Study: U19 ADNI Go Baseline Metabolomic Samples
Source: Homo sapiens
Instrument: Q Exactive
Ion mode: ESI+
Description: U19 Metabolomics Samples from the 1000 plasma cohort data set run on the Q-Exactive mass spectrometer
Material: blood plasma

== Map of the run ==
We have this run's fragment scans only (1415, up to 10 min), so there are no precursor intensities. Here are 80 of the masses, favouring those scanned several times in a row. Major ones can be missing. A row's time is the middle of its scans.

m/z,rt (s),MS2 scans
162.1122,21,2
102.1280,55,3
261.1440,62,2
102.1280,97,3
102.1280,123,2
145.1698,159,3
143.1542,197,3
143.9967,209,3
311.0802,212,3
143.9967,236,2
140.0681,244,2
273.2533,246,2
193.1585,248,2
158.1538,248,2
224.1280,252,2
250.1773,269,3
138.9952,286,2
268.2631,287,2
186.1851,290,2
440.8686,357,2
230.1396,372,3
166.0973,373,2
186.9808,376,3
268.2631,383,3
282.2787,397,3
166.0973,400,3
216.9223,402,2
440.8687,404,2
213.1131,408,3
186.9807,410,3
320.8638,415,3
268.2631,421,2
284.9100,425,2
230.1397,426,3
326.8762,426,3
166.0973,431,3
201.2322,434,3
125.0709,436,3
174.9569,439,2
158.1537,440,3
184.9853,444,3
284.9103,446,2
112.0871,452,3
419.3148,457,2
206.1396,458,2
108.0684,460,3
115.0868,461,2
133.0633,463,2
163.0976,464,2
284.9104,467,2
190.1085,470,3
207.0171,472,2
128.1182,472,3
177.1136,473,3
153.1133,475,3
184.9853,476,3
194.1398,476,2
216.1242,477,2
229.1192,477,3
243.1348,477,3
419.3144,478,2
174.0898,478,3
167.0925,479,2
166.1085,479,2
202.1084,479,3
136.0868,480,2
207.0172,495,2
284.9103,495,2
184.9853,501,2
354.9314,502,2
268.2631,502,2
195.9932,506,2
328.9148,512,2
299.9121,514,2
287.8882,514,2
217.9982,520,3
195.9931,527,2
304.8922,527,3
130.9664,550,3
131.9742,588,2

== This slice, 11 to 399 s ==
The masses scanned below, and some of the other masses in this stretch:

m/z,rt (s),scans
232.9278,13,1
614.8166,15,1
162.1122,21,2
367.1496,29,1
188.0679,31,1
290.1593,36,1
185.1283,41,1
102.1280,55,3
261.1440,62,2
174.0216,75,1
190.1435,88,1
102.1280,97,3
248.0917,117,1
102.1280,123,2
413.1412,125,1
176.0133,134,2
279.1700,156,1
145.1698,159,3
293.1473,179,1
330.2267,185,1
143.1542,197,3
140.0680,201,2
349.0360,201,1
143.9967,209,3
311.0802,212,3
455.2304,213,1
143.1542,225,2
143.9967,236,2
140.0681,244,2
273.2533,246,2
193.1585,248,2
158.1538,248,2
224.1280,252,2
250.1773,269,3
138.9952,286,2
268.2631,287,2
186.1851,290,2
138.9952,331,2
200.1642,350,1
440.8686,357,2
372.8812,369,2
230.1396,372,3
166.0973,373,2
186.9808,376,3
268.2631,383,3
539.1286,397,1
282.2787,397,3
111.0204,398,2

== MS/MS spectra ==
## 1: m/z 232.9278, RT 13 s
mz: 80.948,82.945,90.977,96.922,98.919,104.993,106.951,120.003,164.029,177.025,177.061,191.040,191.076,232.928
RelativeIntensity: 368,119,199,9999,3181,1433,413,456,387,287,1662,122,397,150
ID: Likely inorganic or metal-containing ion. A better scan would help confirm this.

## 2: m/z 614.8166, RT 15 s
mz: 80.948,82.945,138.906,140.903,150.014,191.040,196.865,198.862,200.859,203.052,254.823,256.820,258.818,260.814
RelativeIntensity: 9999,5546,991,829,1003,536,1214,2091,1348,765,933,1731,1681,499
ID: Likely inorganic or metal-containing ion.

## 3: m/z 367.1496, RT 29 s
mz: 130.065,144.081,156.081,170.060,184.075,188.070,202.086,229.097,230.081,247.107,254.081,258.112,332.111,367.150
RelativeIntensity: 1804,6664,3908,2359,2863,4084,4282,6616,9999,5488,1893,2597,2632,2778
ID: Likely 1-beta-D-Glucopyranosyl-L-tryptophan, NC(Cc1cn(C2OC(CO)C(O)C(O)C2O)c2ccccc12)C(=O)O or a close isomer (C17H22N2O7, [M+H]+).
Annotated peaks:
367.150 C17H23N2O7+ (precursor)
258.112 C15H16NO3+
254.081 C15H12NO3+
247.107 C13H15N2O3+
230.081 C13H12NO3+
229.097 C13H13N2O2+
202.086 C12H12NO2+
188.070 C11H10NO2+
184.075 C12H10NO+
170.060 C11H8NO+
156.081 C11H10N+
144.081 C10H10N+
130.065 C9H8N+

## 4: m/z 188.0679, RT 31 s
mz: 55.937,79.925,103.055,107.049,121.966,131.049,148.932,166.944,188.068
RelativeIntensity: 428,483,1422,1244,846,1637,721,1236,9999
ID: The ion is C9H11NNaO2+.
Annotated peaks:
188.068 C9H11NNaO2+ (precursor)
131.049 C9H7O+
107.049 C7H7O+
103.055 C8H7+

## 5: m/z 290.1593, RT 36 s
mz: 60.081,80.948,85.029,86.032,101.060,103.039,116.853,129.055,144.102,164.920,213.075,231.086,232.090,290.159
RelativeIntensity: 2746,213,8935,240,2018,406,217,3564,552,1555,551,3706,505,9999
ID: acylcarnitine; CAR 6:1;O2; C13H23NO6; [M+H]+.
Annotated peaks:
290.159 C13H24NO6+ (precursor)
231.086 C10H15O6+
213.075 C10H13O5+
144.102 C7H14NO2+
129.055 C6H9O3+
103.039 C4H7O3+
101.060 C5H9O2+
85.029 C4H5O2+
60.081 C3H10N+

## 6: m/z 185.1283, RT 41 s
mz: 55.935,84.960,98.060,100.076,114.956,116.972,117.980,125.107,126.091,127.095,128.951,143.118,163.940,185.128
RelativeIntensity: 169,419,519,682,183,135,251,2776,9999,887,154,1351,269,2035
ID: The ion is C9H17N2O2+.
Annotated peaks:
185.128 C9H17N2O2+ (precursor)
143.118 C7H15N2O+
126.091 C7H12NO+
125.107 C7H13N2+
100.076 C5H10NO+
98.060 C5H8NO+

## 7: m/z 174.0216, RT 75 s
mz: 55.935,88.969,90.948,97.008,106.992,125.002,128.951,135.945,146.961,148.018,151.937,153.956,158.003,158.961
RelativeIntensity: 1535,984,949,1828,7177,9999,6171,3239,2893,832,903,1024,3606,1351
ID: Likely inorganic or metal-containing ion.

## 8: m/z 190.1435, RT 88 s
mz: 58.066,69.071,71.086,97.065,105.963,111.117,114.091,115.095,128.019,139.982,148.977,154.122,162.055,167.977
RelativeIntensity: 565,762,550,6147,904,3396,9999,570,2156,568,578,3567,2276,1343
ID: C9H20NO3+; most likely C9H19NO3 as [M+H]+. No structure assigned.
Annotated peaks:
154.122 C9H16NO+
114.091 C6H12NO+
111.117 C8H15+
97.065 C6H9O+
71.086 C5H11+
69.071 C5H9+
58.066 C3H8N+

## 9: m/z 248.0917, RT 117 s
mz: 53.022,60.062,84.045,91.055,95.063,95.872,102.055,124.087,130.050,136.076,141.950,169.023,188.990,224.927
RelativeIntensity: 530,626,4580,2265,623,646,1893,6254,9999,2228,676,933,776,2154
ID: The ion is C13H14NO4+. Class: Carboxylic acids and derivatives.
Annotated peaks:
136.076 C8H10NO+
130.050 C5H8NO3+
102.055 C4H8NO2+
91.055 C7H7+
84.045 C4H6NO+

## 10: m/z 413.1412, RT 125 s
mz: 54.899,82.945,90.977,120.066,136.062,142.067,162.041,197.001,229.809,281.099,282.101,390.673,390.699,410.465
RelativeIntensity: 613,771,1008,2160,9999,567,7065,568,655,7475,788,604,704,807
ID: [M+H]+ of C15H20N6O8, probably N6-Threonylcarbamoyladenosine, CC(O)C(NC(=O)Nc1ncnc2c1ncn2C1OC(CO)C(O)C1O)C(=O)O.
Annotated peaks:
281.099 C10H13N6O4+ (piece *n1cnc2c(NC(=O)NC(C(=O)O)C(C)O)ncnc21)
162.041 C6H4N5O+
136.062 C5H6N5+ protonated adenine
120.066 C4H10NO3+ (piece *NC(C(=O)O)C(C)O)
Chance of each structure for C15H20N6O8 [M+H]+:
74% N6-Threonylcarbamoyladenosine, CC(O)C(NC(=O)Nc1ncnc2c1ncn2C1OC(CO)C(O)C1O)C(=O)O
26% not listed

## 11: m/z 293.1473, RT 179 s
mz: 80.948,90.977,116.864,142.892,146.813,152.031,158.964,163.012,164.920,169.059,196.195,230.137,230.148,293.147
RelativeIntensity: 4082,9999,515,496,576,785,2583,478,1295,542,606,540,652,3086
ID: The ion is C13H22N2NaO4+. This ion alone may not settle the call. Much of the strong signal is not assigned to this ion.

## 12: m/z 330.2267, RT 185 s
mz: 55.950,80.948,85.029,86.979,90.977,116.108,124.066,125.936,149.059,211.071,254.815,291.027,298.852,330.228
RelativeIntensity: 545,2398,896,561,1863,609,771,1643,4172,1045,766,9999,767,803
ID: The ion is C17H32NO5+. A better scan would help confirm this. Much of the strong signal is not assigned to this ion.

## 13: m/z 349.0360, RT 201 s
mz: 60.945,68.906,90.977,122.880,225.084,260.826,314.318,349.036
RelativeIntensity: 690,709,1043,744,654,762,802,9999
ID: The ion is C12H14KN4O4S+. This ion alone may not settle the call.

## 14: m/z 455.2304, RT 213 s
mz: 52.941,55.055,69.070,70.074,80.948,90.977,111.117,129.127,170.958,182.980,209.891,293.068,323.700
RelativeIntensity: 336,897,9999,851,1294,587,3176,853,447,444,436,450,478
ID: Small ions: 129.127 C8H17O+, 111.117 C8H15+.

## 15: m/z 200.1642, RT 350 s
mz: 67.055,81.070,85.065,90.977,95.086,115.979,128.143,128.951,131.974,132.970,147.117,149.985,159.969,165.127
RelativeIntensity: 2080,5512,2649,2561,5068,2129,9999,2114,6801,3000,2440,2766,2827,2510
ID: Tentative composition C11H22NO2+.
Annotated peaks:
165.127 C11H17O+
147.117 C11H15+
95.086 C7H11+
85.065 C5H9O+
81.070 C6H9+
67.055 C5H7+

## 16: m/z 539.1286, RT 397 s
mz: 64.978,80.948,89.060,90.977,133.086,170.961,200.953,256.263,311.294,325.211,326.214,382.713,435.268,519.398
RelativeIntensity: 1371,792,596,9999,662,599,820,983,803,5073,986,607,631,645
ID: Small ions: 133.086 C6H13O3+, 89.060 C4H9O2+.

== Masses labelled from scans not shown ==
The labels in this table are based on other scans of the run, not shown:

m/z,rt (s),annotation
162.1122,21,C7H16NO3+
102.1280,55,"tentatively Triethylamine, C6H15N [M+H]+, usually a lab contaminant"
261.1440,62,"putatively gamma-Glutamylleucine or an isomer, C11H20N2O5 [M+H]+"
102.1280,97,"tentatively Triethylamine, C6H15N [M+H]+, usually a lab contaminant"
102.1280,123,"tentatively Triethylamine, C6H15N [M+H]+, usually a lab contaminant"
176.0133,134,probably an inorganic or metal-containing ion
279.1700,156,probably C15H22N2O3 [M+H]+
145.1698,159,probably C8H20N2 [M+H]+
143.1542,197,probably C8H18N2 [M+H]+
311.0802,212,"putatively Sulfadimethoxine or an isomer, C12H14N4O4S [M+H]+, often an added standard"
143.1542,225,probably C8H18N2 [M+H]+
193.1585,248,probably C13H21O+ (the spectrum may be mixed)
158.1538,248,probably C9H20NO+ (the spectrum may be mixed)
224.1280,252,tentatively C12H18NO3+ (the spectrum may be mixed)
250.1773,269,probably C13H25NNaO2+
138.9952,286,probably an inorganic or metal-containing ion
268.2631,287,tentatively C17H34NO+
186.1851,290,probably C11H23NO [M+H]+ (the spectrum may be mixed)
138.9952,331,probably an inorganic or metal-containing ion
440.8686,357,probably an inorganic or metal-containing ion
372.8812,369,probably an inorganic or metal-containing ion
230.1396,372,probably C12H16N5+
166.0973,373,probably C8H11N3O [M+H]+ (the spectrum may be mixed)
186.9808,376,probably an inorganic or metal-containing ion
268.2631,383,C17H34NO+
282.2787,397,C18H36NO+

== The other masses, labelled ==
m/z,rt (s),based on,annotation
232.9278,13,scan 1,probably an inorganic or metal-containing ion
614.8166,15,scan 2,probably an inorganic or metal-containing ion
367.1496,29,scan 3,"likely 1-beta-D-Glucopyranosyl-L-tryptophan or an isomer, C17H22N2O7 [M+H]+"
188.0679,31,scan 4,C9H11NNaO2+
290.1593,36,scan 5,"CAR 6:1;O2, C13H23NO6 [M+H]+"
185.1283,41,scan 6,C9H17N2O2+
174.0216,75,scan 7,probably an inorganic or metal-containing ion
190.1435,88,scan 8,probably C9H19NO3 [M+H]+
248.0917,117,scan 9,C13H14NO4+
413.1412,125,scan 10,"likely N6-Threonylcarbamoyladenosine, C15H20N6O8 [M+H]+"
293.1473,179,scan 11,probably C13H22N2NaO4+ (the spectrum may be mixed)
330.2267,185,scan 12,probably C17H32NO5+ (the spectrum may be mixed)
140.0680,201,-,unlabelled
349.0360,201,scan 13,probably C12H14KN4O4S+
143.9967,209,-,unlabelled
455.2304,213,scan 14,unlabelled
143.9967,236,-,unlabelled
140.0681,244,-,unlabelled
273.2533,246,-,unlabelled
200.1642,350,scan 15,tentatively C11H22NO2+
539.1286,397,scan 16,unlabelled
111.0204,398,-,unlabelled